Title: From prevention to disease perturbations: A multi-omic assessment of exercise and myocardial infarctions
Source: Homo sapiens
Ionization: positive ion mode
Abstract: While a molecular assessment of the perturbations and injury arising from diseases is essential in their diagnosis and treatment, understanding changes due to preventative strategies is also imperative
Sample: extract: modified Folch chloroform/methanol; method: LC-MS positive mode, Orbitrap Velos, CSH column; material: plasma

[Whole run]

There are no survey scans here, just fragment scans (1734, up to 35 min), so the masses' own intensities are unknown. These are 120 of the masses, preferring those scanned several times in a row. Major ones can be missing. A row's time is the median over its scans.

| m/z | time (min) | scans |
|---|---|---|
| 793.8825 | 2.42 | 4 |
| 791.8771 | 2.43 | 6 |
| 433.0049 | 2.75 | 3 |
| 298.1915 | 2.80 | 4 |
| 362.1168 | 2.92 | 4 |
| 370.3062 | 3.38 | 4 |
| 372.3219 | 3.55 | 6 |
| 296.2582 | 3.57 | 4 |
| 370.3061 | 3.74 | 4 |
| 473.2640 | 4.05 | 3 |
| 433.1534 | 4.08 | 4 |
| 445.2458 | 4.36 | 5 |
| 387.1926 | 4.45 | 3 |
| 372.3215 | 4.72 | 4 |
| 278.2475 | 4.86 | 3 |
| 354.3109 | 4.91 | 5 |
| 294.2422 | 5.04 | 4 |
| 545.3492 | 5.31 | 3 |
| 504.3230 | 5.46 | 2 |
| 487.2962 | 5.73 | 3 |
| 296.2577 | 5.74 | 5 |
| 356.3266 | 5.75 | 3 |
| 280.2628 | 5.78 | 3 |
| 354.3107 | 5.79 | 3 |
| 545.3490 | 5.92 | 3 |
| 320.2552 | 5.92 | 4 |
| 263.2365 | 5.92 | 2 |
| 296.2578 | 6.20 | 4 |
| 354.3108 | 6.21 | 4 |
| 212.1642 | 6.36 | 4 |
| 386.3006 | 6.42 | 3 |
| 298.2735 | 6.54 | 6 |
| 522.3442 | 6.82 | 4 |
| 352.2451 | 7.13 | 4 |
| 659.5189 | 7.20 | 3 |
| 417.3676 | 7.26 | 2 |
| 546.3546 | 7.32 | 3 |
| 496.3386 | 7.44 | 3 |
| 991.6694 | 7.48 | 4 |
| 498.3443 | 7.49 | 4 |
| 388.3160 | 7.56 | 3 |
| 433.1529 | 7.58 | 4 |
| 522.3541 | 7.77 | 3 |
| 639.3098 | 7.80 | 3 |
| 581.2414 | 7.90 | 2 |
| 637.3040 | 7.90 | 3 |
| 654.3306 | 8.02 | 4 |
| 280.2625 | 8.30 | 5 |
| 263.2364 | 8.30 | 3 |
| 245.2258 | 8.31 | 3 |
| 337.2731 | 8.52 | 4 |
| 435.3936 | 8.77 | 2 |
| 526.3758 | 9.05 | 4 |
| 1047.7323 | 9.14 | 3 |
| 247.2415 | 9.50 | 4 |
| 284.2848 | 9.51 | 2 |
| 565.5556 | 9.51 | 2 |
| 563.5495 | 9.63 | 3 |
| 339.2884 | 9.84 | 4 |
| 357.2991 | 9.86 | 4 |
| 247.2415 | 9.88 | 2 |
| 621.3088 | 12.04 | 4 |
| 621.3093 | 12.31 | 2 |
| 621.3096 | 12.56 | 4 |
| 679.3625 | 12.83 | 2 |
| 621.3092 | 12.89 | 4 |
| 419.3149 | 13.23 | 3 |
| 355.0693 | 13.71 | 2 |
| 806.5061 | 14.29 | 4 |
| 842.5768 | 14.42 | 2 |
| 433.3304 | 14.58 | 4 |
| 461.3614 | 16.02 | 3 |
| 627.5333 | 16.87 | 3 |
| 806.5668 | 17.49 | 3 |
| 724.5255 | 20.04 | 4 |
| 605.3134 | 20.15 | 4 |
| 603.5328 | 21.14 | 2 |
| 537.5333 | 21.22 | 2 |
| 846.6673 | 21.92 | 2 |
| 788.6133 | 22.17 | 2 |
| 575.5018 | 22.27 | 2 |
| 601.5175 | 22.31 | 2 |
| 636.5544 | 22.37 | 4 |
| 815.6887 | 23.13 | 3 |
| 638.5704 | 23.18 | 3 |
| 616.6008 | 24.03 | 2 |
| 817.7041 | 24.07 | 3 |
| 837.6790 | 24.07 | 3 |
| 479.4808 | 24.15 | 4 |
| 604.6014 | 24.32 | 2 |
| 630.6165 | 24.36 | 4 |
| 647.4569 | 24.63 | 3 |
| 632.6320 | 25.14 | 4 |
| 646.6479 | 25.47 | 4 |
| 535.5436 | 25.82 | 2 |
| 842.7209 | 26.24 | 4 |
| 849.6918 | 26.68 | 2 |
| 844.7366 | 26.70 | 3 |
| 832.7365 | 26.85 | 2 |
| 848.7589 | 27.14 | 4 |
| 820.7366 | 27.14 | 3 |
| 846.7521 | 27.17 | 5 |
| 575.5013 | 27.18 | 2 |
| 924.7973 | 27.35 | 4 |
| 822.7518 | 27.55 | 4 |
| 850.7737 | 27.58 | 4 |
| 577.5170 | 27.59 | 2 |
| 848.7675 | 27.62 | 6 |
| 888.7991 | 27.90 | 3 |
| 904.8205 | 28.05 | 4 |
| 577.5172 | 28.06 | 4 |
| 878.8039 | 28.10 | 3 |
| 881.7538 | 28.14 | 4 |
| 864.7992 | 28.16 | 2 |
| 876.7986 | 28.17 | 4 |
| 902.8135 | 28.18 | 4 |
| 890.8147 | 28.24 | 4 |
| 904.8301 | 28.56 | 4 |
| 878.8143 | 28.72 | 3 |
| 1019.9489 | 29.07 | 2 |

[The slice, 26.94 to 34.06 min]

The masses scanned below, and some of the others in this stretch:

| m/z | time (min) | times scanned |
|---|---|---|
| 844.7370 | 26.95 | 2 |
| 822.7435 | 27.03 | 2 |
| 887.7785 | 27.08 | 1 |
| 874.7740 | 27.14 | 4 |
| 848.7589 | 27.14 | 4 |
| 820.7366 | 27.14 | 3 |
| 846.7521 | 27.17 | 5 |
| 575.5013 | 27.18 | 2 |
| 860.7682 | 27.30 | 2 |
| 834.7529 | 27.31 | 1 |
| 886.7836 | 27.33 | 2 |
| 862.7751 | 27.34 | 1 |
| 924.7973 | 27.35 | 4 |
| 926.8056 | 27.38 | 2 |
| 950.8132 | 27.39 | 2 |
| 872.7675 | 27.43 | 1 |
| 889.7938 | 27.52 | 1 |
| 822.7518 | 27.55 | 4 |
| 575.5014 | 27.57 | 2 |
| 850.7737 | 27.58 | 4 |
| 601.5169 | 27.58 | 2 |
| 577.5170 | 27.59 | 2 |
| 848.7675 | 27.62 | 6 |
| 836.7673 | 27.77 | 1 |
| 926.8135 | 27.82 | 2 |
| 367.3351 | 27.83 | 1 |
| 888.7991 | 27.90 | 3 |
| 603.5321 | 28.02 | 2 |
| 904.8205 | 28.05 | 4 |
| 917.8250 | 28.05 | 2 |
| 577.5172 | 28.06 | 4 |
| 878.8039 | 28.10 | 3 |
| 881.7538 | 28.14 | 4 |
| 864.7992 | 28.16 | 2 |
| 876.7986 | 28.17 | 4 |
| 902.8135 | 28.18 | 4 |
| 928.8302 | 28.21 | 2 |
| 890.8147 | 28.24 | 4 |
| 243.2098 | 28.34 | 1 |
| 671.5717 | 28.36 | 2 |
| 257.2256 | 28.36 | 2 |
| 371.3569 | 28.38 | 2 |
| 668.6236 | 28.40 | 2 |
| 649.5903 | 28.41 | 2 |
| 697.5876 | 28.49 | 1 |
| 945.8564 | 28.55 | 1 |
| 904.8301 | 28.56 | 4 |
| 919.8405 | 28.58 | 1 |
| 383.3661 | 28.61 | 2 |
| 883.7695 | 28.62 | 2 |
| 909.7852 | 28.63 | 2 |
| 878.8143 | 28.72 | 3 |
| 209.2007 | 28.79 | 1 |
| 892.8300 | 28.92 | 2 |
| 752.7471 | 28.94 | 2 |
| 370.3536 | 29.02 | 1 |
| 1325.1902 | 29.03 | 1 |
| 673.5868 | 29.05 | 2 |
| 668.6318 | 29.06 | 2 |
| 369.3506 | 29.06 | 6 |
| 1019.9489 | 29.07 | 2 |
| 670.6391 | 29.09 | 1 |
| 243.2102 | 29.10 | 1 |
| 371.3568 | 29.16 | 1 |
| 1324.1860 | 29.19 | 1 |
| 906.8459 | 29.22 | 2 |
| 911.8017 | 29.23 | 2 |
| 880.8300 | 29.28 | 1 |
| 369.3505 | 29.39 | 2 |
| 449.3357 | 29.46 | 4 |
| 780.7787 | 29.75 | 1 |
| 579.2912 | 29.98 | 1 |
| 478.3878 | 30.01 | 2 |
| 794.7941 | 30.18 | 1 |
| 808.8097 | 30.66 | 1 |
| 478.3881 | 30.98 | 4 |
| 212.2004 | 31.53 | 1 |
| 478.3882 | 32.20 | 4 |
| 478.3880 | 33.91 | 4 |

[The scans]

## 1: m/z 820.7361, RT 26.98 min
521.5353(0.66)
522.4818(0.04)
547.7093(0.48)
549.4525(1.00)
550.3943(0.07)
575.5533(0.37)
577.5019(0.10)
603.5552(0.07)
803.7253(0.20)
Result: Ion formula probably C51H98NO6+.

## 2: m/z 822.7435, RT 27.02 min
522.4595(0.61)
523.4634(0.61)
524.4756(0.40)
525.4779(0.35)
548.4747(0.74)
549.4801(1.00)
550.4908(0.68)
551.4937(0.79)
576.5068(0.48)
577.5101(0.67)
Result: Composition C51H98NO6+; not identified further. The selected precursor is its M+2 isotope peak.

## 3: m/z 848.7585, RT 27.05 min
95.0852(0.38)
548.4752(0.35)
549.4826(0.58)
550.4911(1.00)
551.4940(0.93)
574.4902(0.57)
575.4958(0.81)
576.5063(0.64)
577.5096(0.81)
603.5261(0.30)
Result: Composition C53H100NO6+; not identified further. The selected precursor is its M+2 isotope peak.

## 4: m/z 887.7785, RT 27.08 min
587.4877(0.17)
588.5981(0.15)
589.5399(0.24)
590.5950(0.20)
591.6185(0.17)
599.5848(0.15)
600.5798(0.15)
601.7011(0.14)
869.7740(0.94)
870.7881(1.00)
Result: Ion formula probably C55H103N2O6+. Another ion of the same compound would help confirm this.

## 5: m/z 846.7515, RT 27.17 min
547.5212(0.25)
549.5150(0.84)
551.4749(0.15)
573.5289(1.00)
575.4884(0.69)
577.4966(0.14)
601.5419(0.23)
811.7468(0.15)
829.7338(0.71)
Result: Composition C53H100NO6+; not identified further. This scan alone may not settle the call.

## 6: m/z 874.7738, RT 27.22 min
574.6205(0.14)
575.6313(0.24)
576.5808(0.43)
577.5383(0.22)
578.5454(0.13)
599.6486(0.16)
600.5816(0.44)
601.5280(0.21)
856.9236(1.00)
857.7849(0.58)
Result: Ion formula probably C55H102NO6+. The selected precursor is its M+2 isotope peak.

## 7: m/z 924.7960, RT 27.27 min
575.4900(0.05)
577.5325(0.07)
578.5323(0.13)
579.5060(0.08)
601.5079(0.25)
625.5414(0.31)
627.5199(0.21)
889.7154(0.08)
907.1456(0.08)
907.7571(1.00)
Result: Composition C59H106NO6+; not identified further. This scan alone may not settle the call.

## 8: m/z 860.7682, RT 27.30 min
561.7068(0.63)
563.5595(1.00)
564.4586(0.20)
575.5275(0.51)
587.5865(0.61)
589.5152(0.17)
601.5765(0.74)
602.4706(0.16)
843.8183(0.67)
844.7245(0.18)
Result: Composition C54H102NO6+; not identified further. This scan alone may not settle the call.

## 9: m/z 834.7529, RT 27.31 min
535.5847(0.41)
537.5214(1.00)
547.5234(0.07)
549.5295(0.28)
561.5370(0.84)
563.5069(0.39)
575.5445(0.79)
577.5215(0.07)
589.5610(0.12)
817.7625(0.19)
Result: Ion formula probably C52H100NO6+.

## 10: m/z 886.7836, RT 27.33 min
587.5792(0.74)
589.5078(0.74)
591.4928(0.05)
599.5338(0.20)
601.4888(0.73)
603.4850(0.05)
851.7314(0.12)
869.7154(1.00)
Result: Ion formula probably C56H104NO6+.

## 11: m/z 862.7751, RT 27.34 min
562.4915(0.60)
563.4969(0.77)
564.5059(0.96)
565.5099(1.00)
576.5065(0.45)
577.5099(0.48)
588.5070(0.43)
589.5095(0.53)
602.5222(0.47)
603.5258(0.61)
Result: Ion formula probably C54H102NO6+. The selected precursor is its M+2 isotope peak.

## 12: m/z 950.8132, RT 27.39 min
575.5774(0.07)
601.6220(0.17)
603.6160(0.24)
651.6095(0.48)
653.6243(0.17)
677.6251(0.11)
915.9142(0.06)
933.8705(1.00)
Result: Ion formula probably C61H108NO6+. This scan alone may not settle the call.

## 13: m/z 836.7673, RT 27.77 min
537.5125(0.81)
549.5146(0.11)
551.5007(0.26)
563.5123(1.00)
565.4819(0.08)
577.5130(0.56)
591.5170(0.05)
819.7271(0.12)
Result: Ion formula probably C52H102NO6+.

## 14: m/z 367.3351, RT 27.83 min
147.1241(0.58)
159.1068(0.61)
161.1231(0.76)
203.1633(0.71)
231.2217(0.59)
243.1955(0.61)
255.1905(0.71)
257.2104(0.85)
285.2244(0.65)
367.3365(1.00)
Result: By mass alone: 147.1241 C5H15N4O+.

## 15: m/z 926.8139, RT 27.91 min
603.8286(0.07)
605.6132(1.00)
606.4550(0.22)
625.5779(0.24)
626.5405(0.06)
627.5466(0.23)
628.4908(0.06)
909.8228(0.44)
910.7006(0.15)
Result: Composition C59H108NO6+; not identified further.

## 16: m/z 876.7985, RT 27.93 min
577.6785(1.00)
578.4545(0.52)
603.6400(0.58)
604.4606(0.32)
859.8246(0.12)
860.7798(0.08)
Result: Composition C55H106NO6+; not identified further. This scan alone may not settle the call.

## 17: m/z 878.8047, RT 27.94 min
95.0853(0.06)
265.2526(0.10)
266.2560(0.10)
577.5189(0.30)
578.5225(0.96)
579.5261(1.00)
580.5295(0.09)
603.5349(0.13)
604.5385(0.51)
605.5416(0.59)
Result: Composition C55H106NO6+; not identified further. The selected precursor is its M+2 isotope peak.

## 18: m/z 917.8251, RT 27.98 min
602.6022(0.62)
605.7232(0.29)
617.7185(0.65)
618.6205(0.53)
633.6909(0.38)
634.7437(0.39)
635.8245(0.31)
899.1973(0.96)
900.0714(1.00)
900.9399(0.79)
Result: Ion formula probably C57H109N2O6+. This scan alone may not settle the call.

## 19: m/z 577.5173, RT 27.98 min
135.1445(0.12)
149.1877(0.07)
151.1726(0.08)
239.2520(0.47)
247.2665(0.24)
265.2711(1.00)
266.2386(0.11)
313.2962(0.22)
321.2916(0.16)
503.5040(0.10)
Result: Composition C37H69O4+; not identified further. This scan alone may not settle the call. Some main peaks are unassigned, so the spectrum may be mixed.

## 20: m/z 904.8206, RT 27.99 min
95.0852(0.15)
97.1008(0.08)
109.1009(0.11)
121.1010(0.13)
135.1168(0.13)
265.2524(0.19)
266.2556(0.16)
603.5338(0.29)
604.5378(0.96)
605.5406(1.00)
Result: Ion formula probably C57H108NO6+. The selected precursor is its M+2 isotope peak.

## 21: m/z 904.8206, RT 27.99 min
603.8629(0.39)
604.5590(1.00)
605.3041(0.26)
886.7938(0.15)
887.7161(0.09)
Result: Ion formula probably C57H108NO6+. The selected precursor is its M+2 isotope peak.

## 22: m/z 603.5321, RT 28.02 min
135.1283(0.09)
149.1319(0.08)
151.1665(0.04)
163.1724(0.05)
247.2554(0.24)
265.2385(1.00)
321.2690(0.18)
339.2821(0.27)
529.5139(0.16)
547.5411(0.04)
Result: Ion formula probably C39H71O4+. Some main peaks are unassigned, so the spectrum may be mixed.

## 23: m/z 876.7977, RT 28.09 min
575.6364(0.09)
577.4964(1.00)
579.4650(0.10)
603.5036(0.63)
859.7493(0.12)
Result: Ion formula probably C55H106NO6+. This scan alone may not settle the call. Some main peaks are unassigned, so the spectrum may be mixed.

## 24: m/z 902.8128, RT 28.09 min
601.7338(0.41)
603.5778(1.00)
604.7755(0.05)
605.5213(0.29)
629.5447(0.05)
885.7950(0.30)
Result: Ion formula probably C57H108NO6+. This scan alone may not settle the call.

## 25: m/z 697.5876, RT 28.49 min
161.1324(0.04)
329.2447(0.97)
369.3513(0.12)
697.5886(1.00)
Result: C47H78NaO2+; most likely C47H78O2 as [M+Na]+. No structure assigned. Confidence 0.95.
Annotated peaks:
161.1324 C12H17+
329.2447 C20H34NaO2+
369.3513 C27H45+
697.5886 precursor

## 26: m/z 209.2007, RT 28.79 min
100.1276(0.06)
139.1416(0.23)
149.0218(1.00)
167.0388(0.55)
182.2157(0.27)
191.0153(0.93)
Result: Composition C13H25N2+; not identified further. This scan alone may not settle the call. Some main peaks are unassigned, so the spectrum may be mixed.

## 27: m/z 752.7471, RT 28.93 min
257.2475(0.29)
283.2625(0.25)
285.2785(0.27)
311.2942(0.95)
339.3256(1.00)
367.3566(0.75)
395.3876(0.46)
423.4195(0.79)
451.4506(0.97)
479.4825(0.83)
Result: C48H98NO4+; most likely C48H94O4 as [M+NH4]+. No structure assigned. Confidence 0.70.
Annotated peaks:
257.2475 C16H33O2+
283.2625 C18H35O2+
285.2785 C18H37O2+
311.2942 C20H39O2+
339.3256 C22H43O2+
367.3566 C24H47O2+
395.3876 C26H51O2+
423.4195 C28H55O2+
451.4506 C30H59O2+
479.4825 C32H63O2+

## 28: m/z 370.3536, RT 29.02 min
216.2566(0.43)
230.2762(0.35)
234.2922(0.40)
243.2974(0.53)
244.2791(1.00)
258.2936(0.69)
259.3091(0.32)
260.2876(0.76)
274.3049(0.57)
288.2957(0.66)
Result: Composition C27H45+; not identified further. The selected precursor is its M+1 isotope peak.

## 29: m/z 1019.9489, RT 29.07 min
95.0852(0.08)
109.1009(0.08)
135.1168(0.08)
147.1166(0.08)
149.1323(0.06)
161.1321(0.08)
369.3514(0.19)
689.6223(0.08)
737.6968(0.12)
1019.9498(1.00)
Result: Ion formula probably C72H123O2+. Confidence 0.57.
Annotated peaks:
95.0852 C7H11+
109.1009 C8H13+
135.1168 C10H15+
147.1166 C11H15+
149.1323 C11H17+
161.1321 C12H17+
369.3514 C27H45+
689.6223 C48H81O2+
737.6968 C54H89+
1019.9498 precursor
Structure candidates for C72H122O2 [M+H]+, most likely first:
23% CC(C)CCCC(C)C1CCC2C3CC=C4CC(CCCCCCCCC=CCCCCCCCC(=O)OC5CCC6(C)C(=CCC7C6CCC6(C)C(C(C)CCCC(C)C)CCC76)C5)CCC4(C)C3CCC12C
77% not listed

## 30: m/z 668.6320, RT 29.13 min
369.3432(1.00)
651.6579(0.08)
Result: Composition C45H82NO2+; not identified further. This scan alone may not settle the call. Some main peaks are unassigned, so the spectrum may be mixed.

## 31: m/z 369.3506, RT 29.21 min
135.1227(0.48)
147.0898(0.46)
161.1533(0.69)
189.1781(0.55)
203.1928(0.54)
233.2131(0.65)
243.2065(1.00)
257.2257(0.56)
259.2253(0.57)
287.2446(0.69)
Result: Ion formula probably C27H45+. This scan alone may not settle the call. Some main peaks are unassigned, so the spectrum may be mixed.

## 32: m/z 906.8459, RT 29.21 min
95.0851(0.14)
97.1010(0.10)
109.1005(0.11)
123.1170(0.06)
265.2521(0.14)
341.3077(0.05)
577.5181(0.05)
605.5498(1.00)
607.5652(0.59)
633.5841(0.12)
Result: Lipid: TG 54:1 (C57H108O6, [M+NH4]+).
Annotated peaks:
95.0851 C7H11+
97.1010 C7H13+
109.1005 C8H13+
123.1170 C9H15+
265.2521 C18H33O+
577.5181 C37H69O4+
605.5498 C39H73O4+
607.5652 C39H75O4+
633.5841 C41H77O4+

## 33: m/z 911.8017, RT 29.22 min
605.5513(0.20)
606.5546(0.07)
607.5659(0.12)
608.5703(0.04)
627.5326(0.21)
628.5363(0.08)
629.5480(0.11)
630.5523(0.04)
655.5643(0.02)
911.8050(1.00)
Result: Comes out with scan 32, and together they fit one molecule, C57H108O6, as [M+NH4]+ there and [M+Na]+ here. That would make the ion C57H108NaO6+.
Annotated peaks:
605.5513 C39H73O4+
627.5326 C39H72NaO4+
655.5643 C41H76NaO4+
911.8050 precursor

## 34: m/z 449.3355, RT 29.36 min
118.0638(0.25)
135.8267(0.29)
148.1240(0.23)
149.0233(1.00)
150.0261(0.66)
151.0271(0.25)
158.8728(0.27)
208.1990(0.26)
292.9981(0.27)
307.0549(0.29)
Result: Ion formula probably C26H45N2O4+. This scan alone may not settle the call.

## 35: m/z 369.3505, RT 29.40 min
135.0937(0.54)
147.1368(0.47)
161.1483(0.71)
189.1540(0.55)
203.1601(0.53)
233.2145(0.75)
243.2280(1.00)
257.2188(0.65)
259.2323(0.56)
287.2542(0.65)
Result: Ion formula probably C27H45+. This scan alone may not settle the call. Some main peaks are unassigned, so the spectrum may be mixed.

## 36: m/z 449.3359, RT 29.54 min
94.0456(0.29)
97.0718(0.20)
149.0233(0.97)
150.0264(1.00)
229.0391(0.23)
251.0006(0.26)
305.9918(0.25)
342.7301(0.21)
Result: Ion formula probably C26H45N2O4+. This scan alone may not settle the call.

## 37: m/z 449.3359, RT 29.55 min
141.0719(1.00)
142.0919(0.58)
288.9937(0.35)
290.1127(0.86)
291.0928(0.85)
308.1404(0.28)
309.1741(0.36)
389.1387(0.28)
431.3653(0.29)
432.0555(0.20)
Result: Ion formula probably C26H45N2O4+. This scan alone may not settle the call. Some main peaks are unassigned, so the spectrum may be mixed.

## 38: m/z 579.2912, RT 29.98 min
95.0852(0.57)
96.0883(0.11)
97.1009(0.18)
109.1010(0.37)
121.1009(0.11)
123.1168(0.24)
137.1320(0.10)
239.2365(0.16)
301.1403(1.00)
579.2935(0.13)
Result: Ion formula probably C32H44NaO8+. Confidence 0.59.
Annotated peaks:
95.0852 C7H11+
97.1009 C7H13+
109.1010 C8H13+
121.1009 C9H13+
123.1168 C9H15+
137.1320 C10H17+
239.2365 C16H31O+
301.1403 C16H22NaO4+
579.2935 precursor

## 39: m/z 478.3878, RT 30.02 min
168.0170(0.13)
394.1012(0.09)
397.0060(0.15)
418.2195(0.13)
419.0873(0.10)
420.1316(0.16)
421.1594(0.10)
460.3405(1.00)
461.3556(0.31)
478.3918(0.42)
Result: Ion formula probably C29H52NO4+. This scan alone may not settle the call. Some main peaks are unassigned, so the spectrum may be mixed.

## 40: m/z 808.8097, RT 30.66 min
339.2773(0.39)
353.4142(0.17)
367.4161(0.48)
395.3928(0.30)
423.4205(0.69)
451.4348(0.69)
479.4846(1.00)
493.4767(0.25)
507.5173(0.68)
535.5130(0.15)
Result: Ion formula probably C52H106NO4+.

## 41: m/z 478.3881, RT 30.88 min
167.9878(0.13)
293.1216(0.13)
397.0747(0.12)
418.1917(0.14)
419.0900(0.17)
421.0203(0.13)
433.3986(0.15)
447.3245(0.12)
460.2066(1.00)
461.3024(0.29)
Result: Ion formula probably C29H52NO4+. Some main peaks are unassigned, so the spectrum may be mixed.

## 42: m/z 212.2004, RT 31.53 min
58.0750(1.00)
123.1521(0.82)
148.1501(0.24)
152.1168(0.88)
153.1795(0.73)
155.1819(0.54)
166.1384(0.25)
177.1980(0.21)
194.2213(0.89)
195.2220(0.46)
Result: Ion formula probably C13H26NO+. Some main peaks are unassigned, so the spectrum may be mixed.

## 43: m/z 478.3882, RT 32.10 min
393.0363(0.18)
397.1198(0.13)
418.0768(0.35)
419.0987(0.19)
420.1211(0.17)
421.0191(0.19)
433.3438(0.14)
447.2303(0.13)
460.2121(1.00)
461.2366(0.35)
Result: Ion formula probably C29H52NO4+. Some main peaks are unassigned, so the spectrum may be mixed.

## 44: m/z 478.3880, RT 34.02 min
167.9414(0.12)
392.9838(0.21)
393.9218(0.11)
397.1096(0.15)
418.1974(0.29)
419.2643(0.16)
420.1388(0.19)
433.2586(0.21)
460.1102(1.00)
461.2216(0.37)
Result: Ion formula probably C29H52NO4+. Some main peaks are unassigned, so the spectrum may be mixed.

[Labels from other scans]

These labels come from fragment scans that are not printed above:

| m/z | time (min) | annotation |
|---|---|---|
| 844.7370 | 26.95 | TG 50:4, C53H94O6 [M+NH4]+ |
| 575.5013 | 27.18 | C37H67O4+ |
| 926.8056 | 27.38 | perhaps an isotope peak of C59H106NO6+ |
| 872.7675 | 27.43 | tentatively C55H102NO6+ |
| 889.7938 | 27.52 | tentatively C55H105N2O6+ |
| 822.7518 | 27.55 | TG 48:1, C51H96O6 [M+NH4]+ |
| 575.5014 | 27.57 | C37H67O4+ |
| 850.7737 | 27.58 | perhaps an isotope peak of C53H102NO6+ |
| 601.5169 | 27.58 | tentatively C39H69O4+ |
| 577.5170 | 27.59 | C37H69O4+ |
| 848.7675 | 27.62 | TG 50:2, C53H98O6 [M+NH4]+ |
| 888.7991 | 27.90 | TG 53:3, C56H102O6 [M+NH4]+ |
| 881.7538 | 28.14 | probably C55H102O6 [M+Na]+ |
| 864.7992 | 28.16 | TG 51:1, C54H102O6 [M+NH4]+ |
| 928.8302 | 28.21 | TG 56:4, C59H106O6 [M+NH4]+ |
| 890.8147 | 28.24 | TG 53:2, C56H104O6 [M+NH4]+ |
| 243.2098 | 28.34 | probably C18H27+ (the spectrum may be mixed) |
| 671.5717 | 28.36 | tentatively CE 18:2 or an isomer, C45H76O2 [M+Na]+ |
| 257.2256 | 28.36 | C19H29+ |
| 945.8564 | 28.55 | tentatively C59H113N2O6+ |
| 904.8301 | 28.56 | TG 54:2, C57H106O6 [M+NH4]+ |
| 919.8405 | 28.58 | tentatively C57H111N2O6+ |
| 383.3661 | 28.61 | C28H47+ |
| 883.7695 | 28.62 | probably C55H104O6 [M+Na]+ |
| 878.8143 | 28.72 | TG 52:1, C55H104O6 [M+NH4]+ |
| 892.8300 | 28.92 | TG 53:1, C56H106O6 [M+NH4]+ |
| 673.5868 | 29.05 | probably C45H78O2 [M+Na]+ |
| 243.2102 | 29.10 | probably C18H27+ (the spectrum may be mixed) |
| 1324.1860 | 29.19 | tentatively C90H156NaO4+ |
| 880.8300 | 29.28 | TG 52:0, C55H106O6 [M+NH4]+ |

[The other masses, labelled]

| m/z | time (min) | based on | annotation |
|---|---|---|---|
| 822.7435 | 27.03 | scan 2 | perhaps an isotope peak of C51H98NO6+ |
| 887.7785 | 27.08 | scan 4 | tentatively C55H103N2O6+ |
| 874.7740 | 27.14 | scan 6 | perhaps an isotope peak of C55H102NO6+ |
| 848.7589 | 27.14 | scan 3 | perhaps an isotope peak of C53H100NO6+ |
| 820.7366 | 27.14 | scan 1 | tentatively C51H98NO6+ |
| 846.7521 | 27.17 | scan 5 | probably C53H100NO6+ |
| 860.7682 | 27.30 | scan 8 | probably C54H102NO6+ |
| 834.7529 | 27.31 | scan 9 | tentatively C52H100NO6+ |
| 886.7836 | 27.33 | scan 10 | tentatively C56H104NO6+ |
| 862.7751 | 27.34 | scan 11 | perhaps an isotope peak of C54H102NO6+ |
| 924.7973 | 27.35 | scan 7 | probably C59H106NO6+ |
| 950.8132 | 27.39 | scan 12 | tentatively C61H108NO6+ |
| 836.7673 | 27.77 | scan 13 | tentatively C52H102NO6+ |
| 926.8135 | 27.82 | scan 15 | probably C59H108NO6+ |
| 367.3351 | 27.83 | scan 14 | unlabelled |
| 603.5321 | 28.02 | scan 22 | tentatively C39H71O4+ (the spectrum may be mixed) |
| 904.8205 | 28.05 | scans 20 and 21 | perhaps an isotope peak of C57H108NO6+ |
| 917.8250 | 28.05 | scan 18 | tentatively C57H109N2O6+ |
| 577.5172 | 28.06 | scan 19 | probably C37H69O4+ (the spectrum may be mixed) |
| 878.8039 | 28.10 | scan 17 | perhaps an isotope peak of C55H106NO6+ |
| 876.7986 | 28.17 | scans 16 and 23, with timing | probably [M+NH4]+ of the molecule that gives 881.7538 (C55H102O6) |
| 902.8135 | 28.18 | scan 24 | tentatively C57H108NO6+ |
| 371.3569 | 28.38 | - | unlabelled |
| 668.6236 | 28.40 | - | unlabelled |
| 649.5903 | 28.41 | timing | probably [M+H]+ of the molecule that gives 671.5717 (tentatively CE 18:2 or an isomer) |
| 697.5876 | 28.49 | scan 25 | probably C47H78O2 [M+Na]+ |
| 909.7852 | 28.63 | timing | probably [M+Na]+ of the molecule that gives 904.8301 (TG 54:2) |
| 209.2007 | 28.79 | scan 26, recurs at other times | probably C13H25N2+ (the spectrum may be mixed) (perhaps background, or a peak's tail) |
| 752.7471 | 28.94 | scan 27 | probably C48H94O4 [M+NH4]+ |
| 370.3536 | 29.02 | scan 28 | perhaps an isotope peak of C27H45+ |
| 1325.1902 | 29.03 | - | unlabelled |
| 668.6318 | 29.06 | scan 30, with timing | probably [M+NH4]+ of the molecule that gives 673.5868 (C45H78O2) |
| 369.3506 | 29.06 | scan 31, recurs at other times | tentatively C27H45+ (the spectrum may be mixed) (perhaps background, or a peak's tail) |
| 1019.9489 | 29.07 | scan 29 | tentatively C72H123O2+ |
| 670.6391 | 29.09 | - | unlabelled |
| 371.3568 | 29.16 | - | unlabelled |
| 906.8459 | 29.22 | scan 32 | TG 54:1, C57H108O6 [M+NH4]+ |
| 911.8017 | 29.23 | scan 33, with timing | probably [M+Na]+ of the molecule that gives 906.8459 (TG 54:1) |
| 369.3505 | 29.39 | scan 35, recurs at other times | tentatively C27H45+ (the spectrum may be mixed) (perhaps background, or a peak's tail) |
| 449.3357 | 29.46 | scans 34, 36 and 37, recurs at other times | tentatively C26H45N2O4+ (perhaps background, or a peak's tail) |
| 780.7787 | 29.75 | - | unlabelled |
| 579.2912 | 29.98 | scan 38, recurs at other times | tentatively C32H44NaO8+ (perhaps background, or a peak's tail) |
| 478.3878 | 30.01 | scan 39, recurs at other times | tentatively C29H52NO4+ (the spectrum may be mixed) (perhaps background, or a peak's tail) |
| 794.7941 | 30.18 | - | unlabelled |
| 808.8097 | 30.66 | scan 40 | tentatively C52H106NO4+ |
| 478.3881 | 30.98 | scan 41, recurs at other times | tentatively C29H52NO4+ (the spectrum may be mixed) (perhaps background, or a peak's tail) |
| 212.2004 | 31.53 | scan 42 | tentatively C13H26NO+ (the spectrum may be mixed) |
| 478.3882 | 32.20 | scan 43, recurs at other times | tentatively C29H52NO4+ (the spectrum may be mixed) (perhaps background, or a peak's tail) |
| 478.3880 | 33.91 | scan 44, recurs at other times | tentatively C29H52NO4+ (the spectrum may be mixed) (perhaps background, or a peak's tail) |

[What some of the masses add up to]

- At 28.14 min, 2 masses probably come from one molecule, C55H102O6: 881.7538 [M+Na]+ and 876.7986 [M+NH4]+.
- At 28.36 min, 2 masses probably come from one molecule, tentatively CE 18:2 or an isomer (C45H76O2): 671.5717 [M+Na]+ and 649.5903 [M+H]+.
- At 28.56 min, 2 masses probably come from one molecule, TG 54:2 (C57H106O6): 904.8301 [M+NH4]+ and 909.7852 [M+Na]+.
- At 29.05 min, 2 masses probably come from one molecule, C45H78O2: 673.5868 [M+Na]+ and 668.6318 [M+NH4]+.
- At 29.22 min, 2 masses probably come from one molecule, TG 54:1 (C57H108O6): 906.8459 [M+NH4]+ and 911.8017 [M+Na]+.